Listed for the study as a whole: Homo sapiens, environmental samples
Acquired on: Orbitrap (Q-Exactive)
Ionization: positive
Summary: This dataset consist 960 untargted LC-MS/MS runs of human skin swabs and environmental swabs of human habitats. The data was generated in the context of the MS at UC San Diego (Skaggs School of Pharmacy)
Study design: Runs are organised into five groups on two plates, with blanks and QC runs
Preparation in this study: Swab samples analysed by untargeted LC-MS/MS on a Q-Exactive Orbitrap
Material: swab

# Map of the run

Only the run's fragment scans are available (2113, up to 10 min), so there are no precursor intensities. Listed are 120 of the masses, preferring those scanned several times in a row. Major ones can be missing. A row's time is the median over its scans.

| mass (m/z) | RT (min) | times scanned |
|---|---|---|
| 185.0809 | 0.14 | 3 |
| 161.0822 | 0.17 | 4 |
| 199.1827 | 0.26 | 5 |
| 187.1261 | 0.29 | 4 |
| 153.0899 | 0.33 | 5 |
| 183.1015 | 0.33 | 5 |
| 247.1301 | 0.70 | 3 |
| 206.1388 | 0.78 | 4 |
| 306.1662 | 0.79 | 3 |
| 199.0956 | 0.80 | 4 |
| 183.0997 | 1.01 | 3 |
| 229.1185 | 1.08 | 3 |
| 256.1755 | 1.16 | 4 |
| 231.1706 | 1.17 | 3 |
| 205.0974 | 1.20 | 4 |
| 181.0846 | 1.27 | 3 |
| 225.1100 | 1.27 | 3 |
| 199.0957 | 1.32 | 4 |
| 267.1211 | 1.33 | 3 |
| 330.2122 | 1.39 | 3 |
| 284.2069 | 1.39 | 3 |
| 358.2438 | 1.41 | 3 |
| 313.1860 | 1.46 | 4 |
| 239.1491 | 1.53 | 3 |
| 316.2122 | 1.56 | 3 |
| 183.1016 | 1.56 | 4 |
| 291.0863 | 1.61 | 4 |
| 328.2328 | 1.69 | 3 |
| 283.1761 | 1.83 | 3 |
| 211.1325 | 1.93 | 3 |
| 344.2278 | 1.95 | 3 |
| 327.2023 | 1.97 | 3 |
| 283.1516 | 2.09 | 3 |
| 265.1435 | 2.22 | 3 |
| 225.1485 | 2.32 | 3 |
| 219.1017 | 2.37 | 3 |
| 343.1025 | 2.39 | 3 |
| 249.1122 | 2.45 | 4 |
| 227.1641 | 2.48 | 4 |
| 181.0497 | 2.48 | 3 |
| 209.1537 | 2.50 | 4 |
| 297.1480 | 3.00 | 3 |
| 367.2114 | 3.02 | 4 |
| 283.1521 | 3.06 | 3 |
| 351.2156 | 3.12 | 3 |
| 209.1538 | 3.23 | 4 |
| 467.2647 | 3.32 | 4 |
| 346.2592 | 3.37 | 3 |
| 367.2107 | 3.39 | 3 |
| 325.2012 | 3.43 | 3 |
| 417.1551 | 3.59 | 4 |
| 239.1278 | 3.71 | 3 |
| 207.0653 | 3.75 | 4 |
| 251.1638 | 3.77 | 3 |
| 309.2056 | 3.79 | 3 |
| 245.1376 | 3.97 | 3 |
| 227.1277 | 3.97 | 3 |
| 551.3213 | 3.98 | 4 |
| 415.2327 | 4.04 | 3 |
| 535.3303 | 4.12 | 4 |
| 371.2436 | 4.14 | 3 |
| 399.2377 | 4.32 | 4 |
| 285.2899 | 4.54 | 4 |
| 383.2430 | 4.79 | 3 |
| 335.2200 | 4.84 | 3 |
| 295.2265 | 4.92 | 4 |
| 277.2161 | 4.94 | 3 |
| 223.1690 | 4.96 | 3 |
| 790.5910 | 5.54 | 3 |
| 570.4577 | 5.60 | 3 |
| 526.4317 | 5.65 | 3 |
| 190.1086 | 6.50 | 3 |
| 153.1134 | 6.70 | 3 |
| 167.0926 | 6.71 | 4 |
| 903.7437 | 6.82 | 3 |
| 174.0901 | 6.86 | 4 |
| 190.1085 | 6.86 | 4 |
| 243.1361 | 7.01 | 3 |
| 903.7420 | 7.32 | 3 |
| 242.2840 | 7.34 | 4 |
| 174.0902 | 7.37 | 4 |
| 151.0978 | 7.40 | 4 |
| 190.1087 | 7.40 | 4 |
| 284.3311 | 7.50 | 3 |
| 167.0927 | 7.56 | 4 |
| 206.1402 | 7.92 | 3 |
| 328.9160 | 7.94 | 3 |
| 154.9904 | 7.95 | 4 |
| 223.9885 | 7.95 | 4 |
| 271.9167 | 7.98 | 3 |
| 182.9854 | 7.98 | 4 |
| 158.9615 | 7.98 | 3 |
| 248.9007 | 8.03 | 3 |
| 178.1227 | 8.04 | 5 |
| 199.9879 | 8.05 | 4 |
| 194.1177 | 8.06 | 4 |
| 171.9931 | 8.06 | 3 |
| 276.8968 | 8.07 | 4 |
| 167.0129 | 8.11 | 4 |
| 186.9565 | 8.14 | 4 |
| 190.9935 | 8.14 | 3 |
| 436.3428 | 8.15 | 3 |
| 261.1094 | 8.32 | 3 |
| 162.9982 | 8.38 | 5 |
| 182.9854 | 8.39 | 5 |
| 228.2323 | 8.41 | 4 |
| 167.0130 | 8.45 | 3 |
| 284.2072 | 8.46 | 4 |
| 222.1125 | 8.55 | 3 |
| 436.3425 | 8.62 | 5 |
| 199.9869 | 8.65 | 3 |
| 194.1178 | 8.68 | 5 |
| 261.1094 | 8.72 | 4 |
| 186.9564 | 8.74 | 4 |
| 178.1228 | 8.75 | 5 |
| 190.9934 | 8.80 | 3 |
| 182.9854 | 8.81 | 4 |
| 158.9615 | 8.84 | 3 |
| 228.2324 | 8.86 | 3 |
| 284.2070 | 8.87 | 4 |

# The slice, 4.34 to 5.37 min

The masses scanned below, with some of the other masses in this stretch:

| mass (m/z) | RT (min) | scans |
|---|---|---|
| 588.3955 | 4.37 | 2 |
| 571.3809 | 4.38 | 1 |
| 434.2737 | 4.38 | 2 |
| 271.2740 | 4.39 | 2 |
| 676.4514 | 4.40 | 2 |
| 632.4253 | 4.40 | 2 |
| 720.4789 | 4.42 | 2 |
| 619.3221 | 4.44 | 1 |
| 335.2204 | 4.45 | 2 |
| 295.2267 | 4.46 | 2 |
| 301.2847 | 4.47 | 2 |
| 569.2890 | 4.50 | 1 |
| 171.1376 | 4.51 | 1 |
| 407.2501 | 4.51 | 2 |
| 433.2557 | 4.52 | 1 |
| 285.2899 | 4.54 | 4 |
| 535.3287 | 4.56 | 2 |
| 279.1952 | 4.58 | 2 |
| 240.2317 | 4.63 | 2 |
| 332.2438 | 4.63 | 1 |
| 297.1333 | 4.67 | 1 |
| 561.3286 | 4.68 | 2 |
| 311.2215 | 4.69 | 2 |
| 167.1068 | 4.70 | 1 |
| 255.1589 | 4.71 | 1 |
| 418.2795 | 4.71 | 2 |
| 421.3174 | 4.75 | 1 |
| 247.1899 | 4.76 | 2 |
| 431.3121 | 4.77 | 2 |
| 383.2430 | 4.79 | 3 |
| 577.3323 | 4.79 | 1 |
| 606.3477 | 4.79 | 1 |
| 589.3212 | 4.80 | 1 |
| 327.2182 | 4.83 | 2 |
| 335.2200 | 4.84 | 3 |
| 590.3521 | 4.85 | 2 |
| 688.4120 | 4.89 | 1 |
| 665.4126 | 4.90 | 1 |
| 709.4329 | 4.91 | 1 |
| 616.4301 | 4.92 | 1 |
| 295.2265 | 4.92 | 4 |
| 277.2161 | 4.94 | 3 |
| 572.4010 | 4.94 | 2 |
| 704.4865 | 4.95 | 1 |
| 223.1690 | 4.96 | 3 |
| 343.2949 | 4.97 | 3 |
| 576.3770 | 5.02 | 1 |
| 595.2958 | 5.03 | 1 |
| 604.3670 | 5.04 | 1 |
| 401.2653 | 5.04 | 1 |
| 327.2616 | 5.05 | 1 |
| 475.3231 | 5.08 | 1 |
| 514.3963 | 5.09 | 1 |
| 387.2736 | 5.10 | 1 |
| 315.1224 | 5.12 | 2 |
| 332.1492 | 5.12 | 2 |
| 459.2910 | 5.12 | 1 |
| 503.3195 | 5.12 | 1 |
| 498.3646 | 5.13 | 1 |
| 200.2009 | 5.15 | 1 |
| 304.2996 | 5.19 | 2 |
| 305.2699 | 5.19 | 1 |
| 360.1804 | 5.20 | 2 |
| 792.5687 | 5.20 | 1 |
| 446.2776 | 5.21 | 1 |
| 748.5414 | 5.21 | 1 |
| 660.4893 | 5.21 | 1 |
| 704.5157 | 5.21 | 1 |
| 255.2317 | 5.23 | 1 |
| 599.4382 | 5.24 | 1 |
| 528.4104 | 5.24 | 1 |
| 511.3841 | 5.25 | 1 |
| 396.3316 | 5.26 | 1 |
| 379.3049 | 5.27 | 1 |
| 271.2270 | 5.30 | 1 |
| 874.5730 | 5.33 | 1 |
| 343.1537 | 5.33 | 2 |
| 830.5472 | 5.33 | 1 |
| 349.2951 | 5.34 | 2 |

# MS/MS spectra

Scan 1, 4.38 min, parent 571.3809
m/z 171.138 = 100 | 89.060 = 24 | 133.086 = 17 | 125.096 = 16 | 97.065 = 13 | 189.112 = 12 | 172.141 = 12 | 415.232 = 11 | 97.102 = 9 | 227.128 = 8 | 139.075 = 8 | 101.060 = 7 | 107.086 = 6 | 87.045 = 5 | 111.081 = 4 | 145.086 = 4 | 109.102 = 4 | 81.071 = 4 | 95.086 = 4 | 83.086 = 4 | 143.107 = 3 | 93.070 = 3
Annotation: Low-mass fragments fit 133.086 C6H13O3+, 125.096 C8H13O+, 107.086 C8H11+, 101.060 C5H9O2+, 97.102 C7H13+, 97.065 C6H9O+, 89.060 C4H9O2+. Often a marker: 133.086 (polyethylene glycol unit), 89.060 (polyethylene glycol unit); isomers are possible. Formula: undetermined. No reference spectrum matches.

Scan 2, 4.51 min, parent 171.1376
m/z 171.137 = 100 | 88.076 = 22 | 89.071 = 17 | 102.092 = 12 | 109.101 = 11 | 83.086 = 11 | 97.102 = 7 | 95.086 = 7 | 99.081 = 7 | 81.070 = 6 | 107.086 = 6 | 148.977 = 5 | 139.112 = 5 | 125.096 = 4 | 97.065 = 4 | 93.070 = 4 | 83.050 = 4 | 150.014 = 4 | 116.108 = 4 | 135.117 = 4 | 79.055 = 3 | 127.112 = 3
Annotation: Likely formula C10H18O2 ([M+H]+, ion C10H19O2+).
Peak formulas, by exact mass:
  79.055 C6H7+
  81.070 C6H9+ loss of C4H10O2
  83.050 C5H7O+ loss of C5H12O
  83.086 C6H11+ loss of C4H8O2
  93.070 C7H9+
  95.086 C7H11+ loss of C3H8O2
  97.065 C6H9O+ loss of C4H10O
  97.102 C7H13+ loss of C3H6O2
  99.081 C6H11O+ loss of C4H8O
  107.086 C8H11+
  109.101 C8H13+ loss of C2H6O2
  125.096 C8H13O+ loss of C2H6O
  127.112 C8H15O+ loss of C2H4O
  135.117 C10H15+ loss of 2 H2O
  139.112 C9H15O+ loss of CH4O
  171.137 C10H19O2+ (precursor)

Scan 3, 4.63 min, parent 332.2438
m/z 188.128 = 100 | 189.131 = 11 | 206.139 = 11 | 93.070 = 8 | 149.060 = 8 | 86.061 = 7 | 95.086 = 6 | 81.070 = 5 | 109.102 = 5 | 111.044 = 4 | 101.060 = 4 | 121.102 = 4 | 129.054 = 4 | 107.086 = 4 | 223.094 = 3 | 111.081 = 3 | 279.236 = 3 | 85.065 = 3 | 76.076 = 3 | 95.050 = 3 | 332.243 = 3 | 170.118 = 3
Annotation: Ion formula probably C17H34NO5+. This ion alone may not settle the call.
Peak formulas, by exact mass:
  81.070 C6H9+
  86.061 C4H8NO+
  93.070 C7H9+
  95.086 C7H11+
  101.060 C5H9O2+
  109.102 C8H13+
  111.044 C6H7O2+
  149.060 C9H9O2+
  188.128 C9H18NO3+
  206.139 C9H20NO4+
  332.243 C17H34NO5+ (precursor)

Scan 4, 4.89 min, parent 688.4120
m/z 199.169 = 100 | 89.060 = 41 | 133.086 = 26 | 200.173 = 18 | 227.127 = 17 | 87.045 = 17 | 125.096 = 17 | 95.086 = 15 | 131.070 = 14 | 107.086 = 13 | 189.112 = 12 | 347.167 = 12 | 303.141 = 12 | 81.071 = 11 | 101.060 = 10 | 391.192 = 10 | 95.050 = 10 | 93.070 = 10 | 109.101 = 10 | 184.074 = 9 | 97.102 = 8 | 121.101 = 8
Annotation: Low-mass fragments fit 133.086 C6H13O3+, 131.070 C6H11O3+, 125.096 C8H13O+, 121.101 C9H13+, 109.101 C8H13+, 107.086 C8H11+, 101.060 C5H9O2+, 97.102 C7H13+, 95.086 C7H11+, 95.050 C6H7O+, 93.070 C7H9+, 89.060 C4H9O2+, 87.045 C4H7O2+, 81.071 C6H9+. Often a marker: 133.086 (polyethylene glycol unit), 89.060 (polyethylene glycol unit); isomers are possible. Formula: undetermined. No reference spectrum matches.

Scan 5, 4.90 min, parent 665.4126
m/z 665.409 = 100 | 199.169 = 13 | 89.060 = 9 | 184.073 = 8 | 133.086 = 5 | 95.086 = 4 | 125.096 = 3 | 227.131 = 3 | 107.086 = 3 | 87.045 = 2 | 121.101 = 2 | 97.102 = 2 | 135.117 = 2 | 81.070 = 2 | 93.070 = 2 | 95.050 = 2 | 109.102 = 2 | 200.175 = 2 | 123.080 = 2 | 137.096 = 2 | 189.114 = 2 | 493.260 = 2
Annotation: Low-mass fragments fit 137.096 C9H13O+, 135.117 C10H15+, 133.086 C6H13O3+, 125.096 C8H13O+, 123.080 C8H11O+, 121.101 C9H13+, 109.102 C8H13+, 107.086 C8H11+, 97.102 C7H13+, 95.086 C7H11+, 95.050 C6H7O+, 93.070 C7H9+, 89.060 C4H9O2+, 87.045 C4H7O2+, 81.070 C6H9+. Often a marker: 133.086 (polyethylene glycol unit), 89.060 (polyethylene glycol unit); isomers are possible. Formula: undetermined. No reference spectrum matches.

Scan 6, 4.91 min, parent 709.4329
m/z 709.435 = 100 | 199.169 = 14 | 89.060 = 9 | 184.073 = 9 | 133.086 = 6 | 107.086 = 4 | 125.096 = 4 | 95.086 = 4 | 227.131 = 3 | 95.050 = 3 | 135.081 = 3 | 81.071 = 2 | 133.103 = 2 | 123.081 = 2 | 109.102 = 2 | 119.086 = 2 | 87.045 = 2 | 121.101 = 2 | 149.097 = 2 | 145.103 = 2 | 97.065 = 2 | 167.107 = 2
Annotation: Low-mass fragments fit 149.097 C10H13O+, 135.081 C9H11O+, 133.086 C6H13O3+, 125.096 C8H13O+, 123.081 C8H11O+, 121.101 C9H13+, 119.086 C9H11+, 109.102 C8H13+, 107.086 C8H11+, 97.065 C6H9O+, 95.086 C7H11+, 95.050 C6H7O+, 89.060 C4H9O2+, 87.045 C4H7O2+, 81.071 C6H9+. Often a marker: 133.086 (polyethylene glycol unit), 89.060 (polyethylene glycol unit); isomers are possible. Formula: undetermined. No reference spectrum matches.

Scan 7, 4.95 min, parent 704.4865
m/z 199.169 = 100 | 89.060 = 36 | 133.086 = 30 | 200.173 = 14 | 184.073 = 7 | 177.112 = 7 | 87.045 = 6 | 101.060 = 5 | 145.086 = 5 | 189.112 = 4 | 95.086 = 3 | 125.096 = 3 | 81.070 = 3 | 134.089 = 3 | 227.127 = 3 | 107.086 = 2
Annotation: Formula candidates: C37H71NO9P+, score 0.71; C39H66N3O8+, score 0.08. If C37H71NO9P+: peaks explained: 199.169 C12H23O2+, 184.073 C5H15NO4P+, 145.086 C7H13O3+, 101.060 C5H9O2+, 87.045 C4H7O2+. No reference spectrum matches.

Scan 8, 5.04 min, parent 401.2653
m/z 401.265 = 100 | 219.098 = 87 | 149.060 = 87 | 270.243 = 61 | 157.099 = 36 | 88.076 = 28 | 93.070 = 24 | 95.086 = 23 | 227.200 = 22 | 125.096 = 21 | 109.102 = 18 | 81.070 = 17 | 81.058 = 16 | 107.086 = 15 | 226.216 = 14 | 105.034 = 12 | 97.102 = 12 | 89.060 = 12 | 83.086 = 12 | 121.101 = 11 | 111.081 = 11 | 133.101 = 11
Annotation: Low-mass fragments fit 133.101 C10H13+, 125.096 C8H13O+, 121.101 C9H13+, 111.081 C7H11O+, 109.102 C8H13+, 107.086 C8H11+, 97.102 C7H13+, 95.086 C7H11+, 93.070 C7H9+, 89.060 C4H9O2+, 88.076 C4H10NO+, 83.086 C6H11+, 81.070 C6H9+. Formula: undetermined. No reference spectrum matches.

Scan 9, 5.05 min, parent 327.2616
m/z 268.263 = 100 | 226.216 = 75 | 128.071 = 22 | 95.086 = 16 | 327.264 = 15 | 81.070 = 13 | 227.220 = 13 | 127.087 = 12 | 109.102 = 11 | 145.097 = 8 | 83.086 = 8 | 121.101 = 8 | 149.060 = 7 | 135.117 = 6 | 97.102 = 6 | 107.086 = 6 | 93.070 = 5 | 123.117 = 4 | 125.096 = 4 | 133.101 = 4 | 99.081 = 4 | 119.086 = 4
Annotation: Low-mass fragments fit 127.087 C6H11N2O+, 121.101 C9H13+, 109.102 C8H13+, 107.086 C8H11+, 97.102 C7H13+, 95.086 C7H11+, 93.070 C7H9+, 83.086 C6H11+, 81.070 C6H9+. Formula: undetermined. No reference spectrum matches.

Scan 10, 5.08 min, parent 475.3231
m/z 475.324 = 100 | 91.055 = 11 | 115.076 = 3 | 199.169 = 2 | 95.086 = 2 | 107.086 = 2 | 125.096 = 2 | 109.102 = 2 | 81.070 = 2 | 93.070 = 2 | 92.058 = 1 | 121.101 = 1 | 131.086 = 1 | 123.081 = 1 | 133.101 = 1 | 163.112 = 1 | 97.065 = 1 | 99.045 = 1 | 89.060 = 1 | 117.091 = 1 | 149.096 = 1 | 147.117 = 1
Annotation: Likely formula C23H48O8 ([M+Na]+, ion C23H48NaO8+). This ion alone may not settle the call.
Peak formulas, by exact mass:
  81.070 C6H9+
  89.060 C4H9O2+
  91.055 C7H7+
  93.070 C7H9+
  95.086 C7H11+
  97.065 C6H9O+
  99.045 C5H7O2+
  107.086 C8H11+
  109.102 C8H13+
  115.076 C6H11O2+
  117.091 C6H13O2+
  121.101 C9H13+
  123.081 C8H11O+
  125.096 C8H13O+
  131.086 C10H11+
  133.101 C10H13+
  147.117 C11H15+
  149.096 C10H13O+
  163.112 C11H15O+
  199.169 C12H23O2+
  475.324 C23H48NaO8+ (precursor)

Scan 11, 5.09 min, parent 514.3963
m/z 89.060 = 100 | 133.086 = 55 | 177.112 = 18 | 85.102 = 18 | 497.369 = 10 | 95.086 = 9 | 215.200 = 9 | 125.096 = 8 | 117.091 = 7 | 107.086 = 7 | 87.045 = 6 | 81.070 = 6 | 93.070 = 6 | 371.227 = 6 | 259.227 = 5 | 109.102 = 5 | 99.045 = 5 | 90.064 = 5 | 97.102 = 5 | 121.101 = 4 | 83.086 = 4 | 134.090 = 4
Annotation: Tentatively CCCCCCCCCOCCOCCOCCOCCOCCOCCOCCOCCO (C25H52O9, [M+NH4]+). Likely class: Organooxygen compounds.
Possible structures for C25H52O9 [M+NH4]+ (probability):
  CCCCCCCCCOCCOCCOCCOCCOCCOCCOCCOCCO, p=0.61
  something else, p=0.39
Peak formulas, by exact mass:
  81.070 C6H9+
  83.086 C6H11+
  85.102 C6H13+
  87.045 C4H7O2+
  89.060 C4H9O2+
  93.070 C7H9+
  95.086 C7H11+
  97.102 C7H13+
  99.045 C5H7O2+
  107.086 C8H11+
  109.102 C8H13+
  117.091 C6H13O2+
  121.101 C9H13+
  125.096 C8H13O+
  133.086 C6H13O3+
  177.112 C8H17O4+
  215.200 C13H27O2+
  259.227 C15H31O3+
  371.227 C16H35O9+
  497.369 C25H53O9+ loss of NH3

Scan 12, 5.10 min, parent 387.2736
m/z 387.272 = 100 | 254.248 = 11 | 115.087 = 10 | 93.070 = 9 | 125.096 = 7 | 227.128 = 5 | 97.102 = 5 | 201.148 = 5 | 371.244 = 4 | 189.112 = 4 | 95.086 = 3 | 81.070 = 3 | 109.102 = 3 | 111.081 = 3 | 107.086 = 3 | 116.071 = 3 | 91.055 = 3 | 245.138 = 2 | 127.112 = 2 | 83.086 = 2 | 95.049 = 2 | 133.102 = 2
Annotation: Low-mass fragments fit 133.102 C10H13+, 127.112 C8H15O+, 125.096 C8H13O+, 116.071 C5H10NO2+, 115.087 C5H11N2O+, 111.081 C7H11O+, 109.102 C8H13+, 107.086 C8H11+, 97.102 C7H13+, 95.086 C7H11+, 95.049 C6H7O+, 93.070 C7H9+, 91.055 C7H7+, 83.086 C6H11+, 81.070 C6H9+. Often a marker: 91.055 (benzyl or tropylium); isomers are possible. Formula: undetermined. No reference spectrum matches.

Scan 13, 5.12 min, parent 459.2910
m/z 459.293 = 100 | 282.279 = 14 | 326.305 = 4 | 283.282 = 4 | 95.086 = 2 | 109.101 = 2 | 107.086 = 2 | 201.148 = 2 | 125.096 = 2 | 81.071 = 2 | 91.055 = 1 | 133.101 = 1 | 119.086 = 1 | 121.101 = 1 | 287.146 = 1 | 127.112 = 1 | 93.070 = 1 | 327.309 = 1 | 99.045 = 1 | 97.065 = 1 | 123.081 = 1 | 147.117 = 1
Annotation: Low-mass fragments fit 147.117 C11H15+, 133.101 C10H13+, 127.112 C8H15O+, 125.096 C8H13O+, 123.081 C8H11O+, 121.101 C9H13+, 119.086 C9H11+, 109.101 C8H13+, 107.086 C8H11+, 99.045 C5H7O2+, 97.065 C6H9O+, 95.086 C7H11+, 93.070 C7H9+, 91.055 C7H7+, 81.071 C6H9+. Formula: undetermined. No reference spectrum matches.

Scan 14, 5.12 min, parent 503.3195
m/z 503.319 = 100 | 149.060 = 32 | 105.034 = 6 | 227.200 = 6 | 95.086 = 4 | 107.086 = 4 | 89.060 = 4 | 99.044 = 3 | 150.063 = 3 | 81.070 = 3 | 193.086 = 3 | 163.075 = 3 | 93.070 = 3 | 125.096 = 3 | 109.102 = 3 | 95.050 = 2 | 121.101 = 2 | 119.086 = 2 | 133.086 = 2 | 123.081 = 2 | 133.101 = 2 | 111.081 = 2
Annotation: Tentatively CCCCCCCCCC(=O)OCCOCCOCCOCCOCCOCCOCCO (C24H48O9, [M+Na]+). This ion alone may not settle the call.
Peak formulas, by exact mass:
  81.070 C6H9+
  89.060 C4H9O2+
  93.070 C7H9+
  95.050 C6H7O+
  95.086 C7H11+
  99.044 C5H7O2+
  105.034 C7H5O+
  107.086 C8H11+
  109.102 C8H13+
  111.081 C7H11O+
  119.086 C9H11+
  121.101 C9H13+
  123.081 C8H11O+
  125.096 C8H13O+
  133.086 C6H13O3+
  133.101 C10H13+
  149.060 C9H9O2+
  163.075 C10H11O2+
  193.086 C11H13O3+
  227.200 C14H27O2+
  503.319 C24H48NaO9+ (precursor)

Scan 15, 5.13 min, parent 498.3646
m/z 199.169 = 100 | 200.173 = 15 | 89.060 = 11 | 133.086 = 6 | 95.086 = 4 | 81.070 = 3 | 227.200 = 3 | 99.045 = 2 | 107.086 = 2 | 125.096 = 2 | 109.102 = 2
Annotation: Comes out with scan 14, and together they fit one molecule, C24H48O9, as [M+Na]+ there and [M+NH4]+ here. [M+NH4]+ of C24H48O9, probably CCCCCCCCCC(=O)OCCOCCOCCOCCOCCOCCOCCO. Likely class: Fatty Acyls.
Possible structures for C24H48O9 [M+NH4]+ (probability):
  CCCCCCCCCC(=O)OCCOCCOCCOCCOCCOCCOCCO, p=0.71
  something else, p=0.29
Peak formulas, by exact mass:
  89.060 C4H9O2+ (*CCOCCO)
  133.086 C6H13O3+ (*CCOCCOCCO)
  199.169 C12H23O2+ (*CCOC(=O)CCCCCCCCC)

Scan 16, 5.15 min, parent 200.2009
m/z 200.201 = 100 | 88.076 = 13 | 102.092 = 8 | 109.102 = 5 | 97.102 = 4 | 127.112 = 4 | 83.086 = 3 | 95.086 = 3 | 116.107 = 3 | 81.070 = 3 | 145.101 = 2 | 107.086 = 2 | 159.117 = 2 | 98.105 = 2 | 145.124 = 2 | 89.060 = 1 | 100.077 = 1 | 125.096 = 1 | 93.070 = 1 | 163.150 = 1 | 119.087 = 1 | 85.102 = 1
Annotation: Likely Dodecanamide, CCCCCCCCCCCC(N)=O or a close isomer (C12H25NO, [M+H]+).
Peak formulas, by exact mass:
  81.070 C6H9+
  83.086 C6H11+
  88.076 C4H10NO+
  93.070 C7H9+
  95.086 C7H11+
  97.102 C7H13+
  102.092 C5H12NO+ loss of C7H14
  107.086 C8H11+
  109.102 C8H13+
  116.107 C6H14NO+ loss of C6H12
  127.112 C8H15O+ loss of C4H11N
  200.201 C12H26NO+ (precursor)

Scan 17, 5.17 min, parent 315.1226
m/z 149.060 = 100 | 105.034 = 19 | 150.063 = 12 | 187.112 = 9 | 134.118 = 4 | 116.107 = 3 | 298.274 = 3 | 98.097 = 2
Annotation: Likely Diethylene glycol dibenzoate, O=C(OCCOCCOC(=O)c1ccccc1)c1ccccc1 or a close isomer (C18H18O5, [M+H]+).
Possible structures for C18H18O5 [M+H]+ (probability):
  Diethylene glycol dibenzoate, O=C(OCCOCCOC(=O)c1ccccc1)c1ccccc1, p=0.42
  something else, p=0.58
Peak formulas, by exact mass:
  105.034 C7H5O+
  149.060 C9H9O2+
  187.112 C13H15O+

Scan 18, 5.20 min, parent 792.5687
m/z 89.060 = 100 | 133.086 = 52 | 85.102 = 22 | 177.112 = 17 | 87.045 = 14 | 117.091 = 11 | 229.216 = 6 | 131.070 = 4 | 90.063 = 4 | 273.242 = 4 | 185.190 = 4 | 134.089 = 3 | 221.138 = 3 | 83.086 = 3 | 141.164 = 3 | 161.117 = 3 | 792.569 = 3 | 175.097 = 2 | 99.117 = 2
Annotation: Tentatively CCCCCCCCCCOCCOCCOCCOCCOCCOCCOCCOCCOCCOCCOCCOCCOCCOCCO or a related isomer (C38H78O15, [M+NH4]+). Likely class: Organooxygen compounds.
Peak formulas, by exact mass:
  85.102 C6H13+
  87.045 C4H7O2+
  89.060 C4H9O2+
  117.091 C6H13O2+
  131.070 C6H11O3+
  133.086 C6H13O3+
  177.112 C8H17O4+
  229.216 C14H29O2+
  792.569 C38H82NO15+ (precursor)

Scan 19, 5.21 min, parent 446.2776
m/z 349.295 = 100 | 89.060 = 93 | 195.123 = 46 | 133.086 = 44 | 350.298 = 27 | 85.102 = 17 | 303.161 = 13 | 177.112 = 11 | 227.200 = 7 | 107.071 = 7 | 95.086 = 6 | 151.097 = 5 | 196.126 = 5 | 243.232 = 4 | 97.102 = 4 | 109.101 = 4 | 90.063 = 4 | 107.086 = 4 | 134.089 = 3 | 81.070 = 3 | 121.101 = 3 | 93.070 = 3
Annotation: Likely formula C22H36O8 ([M+NH4]+, ion C22H40NO8+). This scan alone may not settle the call.
Possible structures for C22H36O8 [M+NH4]+ (probability):
  CC1(C)COC(=O)CCCCC(=O)OCC(C)(C)COC(=O)CCCCC(=O)OC1, p=0.40
  something else, p=0.60
Peak formulas, by exact mass:
  85.102 C6H13+
  89.060 C4H9O2+
  95.086 C7H11+
  97.102 C7H13+
  107.071 C4H11O3+
  109.101 C8H13+
  133.086 C6H13O3+
  151.097 C6H15O4+
  177.112 C8H17O4+
  195.123 C8H19O5+
  227.200 C14H27O2+
  243.232 C15H31O2+

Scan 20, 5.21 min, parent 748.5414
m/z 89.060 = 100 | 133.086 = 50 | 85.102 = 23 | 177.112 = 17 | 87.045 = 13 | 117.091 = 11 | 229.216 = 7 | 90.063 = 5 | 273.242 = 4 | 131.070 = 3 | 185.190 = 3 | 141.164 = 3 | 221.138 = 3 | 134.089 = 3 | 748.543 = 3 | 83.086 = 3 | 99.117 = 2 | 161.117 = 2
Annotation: Tentatively CCCCCCCCCCOCCOCCOCCOCCOCCOCCOCCOCCOCCOCCOCCOCCOCCO or a related isomer (C36H74O14, [M+NH4]+). Likely class: Organooxygen compounds.
Peak formulas, by exact mass:
  85.102 C6H13+
  87.045 C4H7O2+
  89.060 C4H9O2+
  117.091 C6H13O2+
  133.086 C6H13O3+
  177.112 C8H17O4+
  229.216 C14H29O2+
  748.543 C36H78NO14+ (precursor)

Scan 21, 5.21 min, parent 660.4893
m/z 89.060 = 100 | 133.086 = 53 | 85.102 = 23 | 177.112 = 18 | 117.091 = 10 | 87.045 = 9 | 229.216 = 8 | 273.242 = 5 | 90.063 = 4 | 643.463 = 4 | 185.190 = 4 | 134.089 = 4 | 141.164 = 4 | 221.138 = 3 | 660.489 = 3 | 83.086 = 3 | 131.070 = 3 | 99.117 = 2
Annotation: Tentatively CCCCCCCCCCOCCOCCOCCOCCOCCOCCOCCOCCOCCOCCOCCO or a related isomer (C32H66O12, [M+NH4]+). Likely class: Organooxygen compounds.
Peak formulas, by exact mass:
  85.102 C6H13+
  87.045 C4H7O2+
  89.060 C4H9O2+
  117.091 C6H13O2+
  133.086 C6H13O3+
  177.112 C8H17O4+
  229.216 C14H29O2+
  273.242 C16H33O3+
  660.489 C32H70NO12+ (precursor)

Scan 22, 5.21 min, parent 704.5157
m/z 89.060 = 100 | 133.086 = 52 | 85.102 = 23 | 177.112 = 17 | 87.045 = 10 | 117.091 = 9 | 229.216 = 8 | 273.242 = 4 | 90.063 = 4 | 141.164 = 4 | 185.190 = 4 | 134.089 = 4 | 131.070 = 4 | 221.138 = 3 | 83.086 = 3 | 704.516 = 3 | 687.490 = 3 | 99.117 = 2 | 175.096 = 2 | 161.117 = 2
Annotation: Tentatively CCCCCCCCCCOCCOCCOCCOCCOCCOCCOCCOCCOCCOCCOCCOCCO or a related isomer (C34H70O13, [M+NH4]+).
Peak formulas, by exact mass:
  85.102 C6H13+
  87.045 C4H7O2+
  89.060 C4H9O2+
  117.091 C6H13O2+
  133.086 C6H13O3+
  177.112 C8H17O4+
  229.216 C14H29O2+
  273.242 C16H33O3+
  704.516 C34H74NO13+ (precursor)

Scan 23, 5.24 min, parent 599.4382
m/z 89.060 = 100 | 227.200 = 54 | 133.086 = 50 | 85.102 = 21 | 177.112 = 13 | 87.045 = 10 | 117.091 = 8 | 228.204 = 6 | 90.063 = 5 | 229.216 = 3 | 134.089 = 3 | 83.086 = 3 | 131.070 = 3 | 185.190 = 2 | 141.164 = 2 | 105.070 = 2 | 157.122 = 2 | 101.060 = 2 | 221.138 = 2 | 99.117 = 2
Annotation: Ion formula probably C30H63O11+. The call may need more than this one scan.
Possible structures for C30H62O11 [M+H]+ (probability):
  PPG (10), CC(O)COC(C)COC(C)COC(C)COC(C)COC(C)COC(C)COC(C)COC(C)COC(C)CO, p=0.28
  CC(O)COC(C)COC(C)COC(C)COC(C)COCC(C)OCC(C)OCC(C)OCC(C)OCC(C)O, p=0.05
  something else, p=0.67
Peak formulas, by exact mass:
  85.102 C6H13+
  87.045 C4H7O2+
  89.060 C4H9O2+
  117.091 C6H13O2+
  133.086 C6H13O3+
  177.112 C8H17O4+
  227.200 C14H27O2+

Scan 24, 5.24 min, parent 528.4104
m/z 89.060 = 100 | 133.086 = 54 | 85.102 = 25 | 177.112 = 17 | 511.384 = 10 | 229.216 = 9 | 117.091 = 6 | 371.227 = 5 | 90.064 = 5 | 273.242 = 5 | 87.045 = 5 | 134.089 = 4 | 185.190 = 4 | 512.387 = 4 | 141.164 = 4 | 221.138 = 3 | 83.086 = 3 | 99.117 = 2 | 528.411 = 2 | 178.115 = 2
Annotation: Tentatively CCCCCCCCCCOCCOCCOCCOCCOCCOCCOCCOCCO or a related isomer (C26H54O9, [M+NH4]+). Likely class: Organooxygen compounds.
Peak formulas, by exact mass:
  85.102 C6H13+
  87.045 C4H7O2+
  89.060 C4H9O2+
  117.091 C6H13O2+
  133.086 C6H13O3+
  177.112 C8H17O4+
  229.216 C14H29O2+
  273.242 C16H33O3+
  371.227 C16H35O9+
  511.384 C26H55O9+ loss of NH3
  528.411 C26H58NO9+ (precursor)

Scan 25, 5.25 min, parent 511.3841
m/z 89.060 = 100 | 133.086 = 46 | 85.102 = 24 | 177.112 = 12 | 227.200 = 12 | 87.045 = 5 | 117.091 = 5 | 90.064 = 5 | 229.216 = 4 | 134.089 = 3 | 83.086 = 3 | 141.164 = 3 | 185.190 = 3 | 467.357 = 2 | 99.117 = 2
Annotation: Appears at about the same time as scan 24, and the two masses fit one molecule, C26H54O9, as [M+NH4]+ there and [M+H]+ here. Tentatively CCCCCCCCCCOCCOCCOCCOCCOCCOCCOCCOCCO or a related isomer (C26H54O9, [M+H]+). Likely class: Organooxygen compounds.
Peak formulas, by exact mass:
  85.102 C6H13+
  87.045 C4H7O2+
  89.060 C4H9O2+
  117.091 C6H13O2+
  133.086 C6H13O3+
  177.112 C8H17O4+
  227.200 C14H27O2+

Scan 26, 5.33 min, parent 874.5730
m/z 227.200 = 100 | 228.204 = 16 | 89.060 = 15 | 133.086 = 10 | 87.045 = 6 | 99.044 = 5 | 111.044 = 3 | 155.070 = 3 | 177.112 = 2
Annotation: Ion formula probably C42H84NO17+.
Peak formulas, by exact mass:
  87.045 C4H7O2+
  89.060 C4H9O2+
  99.044 C5H7O2+
  133.086 C6H13O3+
  227.200 C14H27O2+

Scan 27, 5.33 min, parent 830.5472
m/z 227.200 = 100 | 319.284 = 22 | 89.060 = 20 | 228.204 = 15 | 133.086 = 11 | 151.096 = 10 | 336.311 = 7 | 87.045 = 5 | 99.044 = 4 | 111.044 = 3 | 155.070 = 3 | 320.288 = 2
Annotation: Ion formula probably C40H80NO16+.
Peak formulas, by exact mass:
  87.045 C4H7O2+
  89.060 C4H9O2+
  99.044 C5H7O2+
  133.086 C6H13O3+
  151.096 C6H15O4+
  227.200 C14H27O2+
  319.284 C18H39O4+

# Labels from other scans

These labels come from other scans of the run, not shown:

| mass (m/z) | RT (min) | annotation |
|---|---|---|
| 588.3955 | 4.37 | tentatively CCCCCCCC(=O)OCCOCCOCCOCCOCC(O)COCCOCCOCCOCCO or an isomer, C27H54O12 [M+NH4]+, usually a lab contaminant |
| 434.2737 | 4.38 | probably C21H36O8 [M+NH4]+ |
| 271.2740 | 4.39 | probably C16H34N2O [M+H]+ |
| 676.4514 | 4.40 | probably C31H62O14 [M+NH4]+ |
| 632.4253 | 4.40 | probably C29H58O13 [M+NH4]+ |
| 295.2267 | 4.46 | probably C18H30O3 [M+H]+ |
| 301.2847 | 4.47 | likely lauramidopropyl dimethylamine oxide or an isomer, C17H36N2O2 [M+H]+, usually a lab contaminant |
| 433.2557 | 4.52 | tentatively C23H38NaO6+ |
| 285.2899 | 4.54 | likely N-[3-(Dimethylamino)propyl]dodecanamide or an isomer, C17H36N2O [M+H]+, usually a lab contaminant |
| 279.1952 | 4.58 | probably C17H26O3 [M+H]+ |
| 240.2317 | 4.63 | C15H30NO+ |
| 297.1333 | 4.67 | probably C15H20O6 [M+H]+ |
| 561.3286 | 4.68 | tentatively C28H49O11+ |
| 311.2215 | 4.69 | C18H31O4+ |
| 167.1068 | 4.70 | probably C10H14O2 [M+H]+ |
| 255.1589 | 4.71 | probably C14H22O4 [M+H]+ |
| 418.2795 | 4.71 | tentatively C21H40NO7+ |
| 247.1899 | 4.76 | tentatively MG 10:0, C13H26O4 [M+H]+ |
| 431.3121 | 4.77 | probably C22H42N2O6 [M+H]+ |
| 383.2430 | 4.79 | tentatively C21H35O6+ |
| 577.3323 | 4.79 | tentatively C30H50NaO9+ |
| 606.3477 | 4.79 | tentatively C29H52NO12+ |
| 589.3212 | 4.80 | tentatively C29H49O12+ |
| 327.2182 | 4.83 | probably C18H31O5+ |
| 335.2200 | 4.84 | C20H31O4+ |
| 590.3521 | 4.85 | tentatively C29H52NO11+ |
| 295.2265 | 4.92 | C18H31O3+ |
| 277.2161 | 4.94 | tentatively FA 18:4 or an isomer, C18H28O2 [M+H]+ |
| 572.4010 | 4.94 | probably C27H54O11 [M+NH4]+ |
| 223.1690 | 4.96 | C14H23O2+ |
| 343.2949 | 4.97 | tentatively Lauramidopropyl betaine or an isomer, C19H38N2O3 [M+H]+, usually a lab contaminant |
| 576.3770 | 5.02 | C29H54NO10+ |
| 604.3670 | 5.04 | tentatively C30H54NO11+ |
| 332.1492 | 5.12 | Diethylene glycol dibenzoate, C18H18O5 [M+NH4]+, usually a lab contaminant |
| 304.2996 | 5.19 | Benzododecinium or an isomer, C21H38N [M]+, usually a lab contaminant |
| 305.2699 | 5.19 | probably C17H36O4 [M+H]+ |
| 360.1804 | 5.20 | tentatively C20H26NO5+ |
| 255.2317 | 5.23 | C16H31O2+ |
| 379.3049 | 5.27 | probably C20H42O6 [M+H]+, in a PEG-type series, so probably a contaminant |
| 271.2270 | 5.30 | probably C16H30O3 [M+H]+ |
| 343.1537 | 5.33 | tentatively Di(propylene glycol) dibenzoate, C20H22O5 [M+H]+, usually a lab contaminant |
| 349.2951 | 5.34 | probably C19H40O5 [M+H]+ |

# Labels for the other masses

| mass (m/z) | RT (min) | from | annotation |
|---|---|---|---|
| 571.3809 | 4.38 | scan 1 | unassigned |
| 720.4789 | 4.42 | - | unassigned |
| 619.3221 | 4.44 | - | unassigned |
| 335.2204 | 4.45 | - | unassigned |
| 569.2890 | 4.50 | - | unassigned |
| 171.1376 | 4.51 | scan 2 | probably C10H18O2 [M+H]+ |
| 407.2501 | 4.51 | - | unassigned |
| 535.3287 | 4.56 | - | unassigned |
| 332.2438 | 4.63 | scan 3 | tentatively C17H34NO5+ |
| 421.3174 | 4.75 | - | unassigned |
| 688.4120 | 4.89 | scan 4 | unassigned |
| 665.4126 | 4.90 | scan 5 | unassigned |
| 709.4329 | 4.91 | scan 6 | unassigned |
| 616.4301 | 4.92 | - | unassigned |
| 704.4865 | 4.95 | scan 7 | unassigned |
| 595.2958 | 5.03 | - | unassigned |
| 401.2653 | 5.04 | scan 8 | unassigned |
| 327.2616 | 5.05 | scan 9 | unassigned |
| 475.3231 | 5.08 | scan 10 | probably C23H48O8 [M+Na]+ |
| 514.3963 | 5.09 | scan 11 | tentatively CCCCCCCCCOCCOCCOCCOCCOCCOCCOCCOCCO, C25H52O9 [M+NH4]+, usually a lab contaminant |
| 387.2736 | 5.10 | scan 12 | unassigned |
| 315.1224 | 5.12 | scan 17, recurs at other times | likely Diethylene glycol dibenzoate or an isomer, C18H18O5 [M+H]+, usually a lab contaminant (perhaps background, or a peak's tail) |
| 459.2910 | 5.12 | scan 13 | unassigned |
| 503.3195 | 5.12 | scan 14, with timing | probably [M+Na]+ of the molecule that gives 498.3646 (likely CCCCCCCCCC(=O)OCCOCCOCCOCCOCCOCCOCCO), usually a lab contaminant |
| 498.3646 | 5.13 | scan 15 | likely CCCCCCCCCC(=O)OCCOCCOCCOCCOCCOCCOCCO, C24H48O9 [M+NH4]+, usually a lab contaminant |
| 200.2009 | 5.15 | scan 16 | likely Dodecanamide or an isomer, C12H25NO [M+H]+, usually a lab contaminant |
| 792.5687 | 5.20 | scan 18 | tentatively CCCCCCCCCCOCCOCCOCCOCCOCCOCCOCCOCCOCCOCCOCCOCCOCCOCCO or an isomer, C38H78O15 [M+NH4]+, usually a lab contaminant |
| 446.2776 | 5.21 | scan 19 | probably C22H36O8 [M+NH4]+ |
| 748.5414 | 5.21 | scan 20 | tentatively CCCCCCCCCCOCCOCCOCCOCCOCCOCCOCCOCCOCCOCCOCCOCCOCCO or an isomer, C36H74O14 [M+NH4]+, usually a lab contaminant |
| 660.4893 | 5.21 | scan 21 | tentatively CCCCCCCCCCOCCOCCOCCOCCOCCOCCOCCOCCOCCOCCOCCO or an isomer, C32H66O12 [M+NH4]+, usually a lab contaminant |
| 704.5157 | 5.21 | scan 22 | tentatively CCCCCCCCCCOCCOCCOCCOCCOCCOCCOCCOCCOCCOCCOCCOCCO or an isomer, C34H70O13 [M+NH4]+, usually a lab contaminant |
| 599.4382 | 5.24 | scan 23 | tentatively C30H63O11+, in a PEG-type series, so probably a contaminant |
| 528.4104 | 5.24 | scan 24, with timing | probably [M+NH4]+ of the molecule that gives 511.3841 (tentatively CCCCCCCCCCOCCOCCOCCOCCOCCOCCOCCOCCO or an isomer), usually a lab contaminant |
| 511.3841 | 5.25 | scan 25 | tentatively CCCCCCCCCCOCCOCCOCCOCCOCCOCCOCCOCCO or an isomer, C26H54O9 [M+H]+, usually a lab contaminant |
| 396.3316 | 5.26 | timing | probably [M+NH4]+ of the molecule that gives 379.3049 (C20H42O6), in a PEG-type series, so probably a contaminant |
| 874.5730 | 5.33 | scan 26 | tentatively C42H84NO17+ |
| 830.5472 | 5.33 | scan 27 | tentatively C40H80NO16+ |

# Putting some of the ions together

- At 5.13 min, 2 masses probably come from one molecule, likely CCCCCCCCCC(=O)OCCOCCOCCOCCOCCOCCOCCO (C24H48O9), usually a lab contaminant: 498.3646 [M+NH4]+ and 503.3195 [M+Na]+.
- At 5.25 min, 2 masses probably come from one molecule, tentatively CCCCCCCCCCOCCOCCOCCOCCOCCOCCOCCOCCO or an isomer (C26H54O9), usually a lab contaminant: 511.3841 [M+H]+ and 528.4104 [M+NH4]+.
- At 5.27 min, 2 masses probably come from one molecule, C20H42O6, in a PEG-type series, so probably a contaminant: 379.3049 [M+H]+ and 396.3316 [M+NH4]+.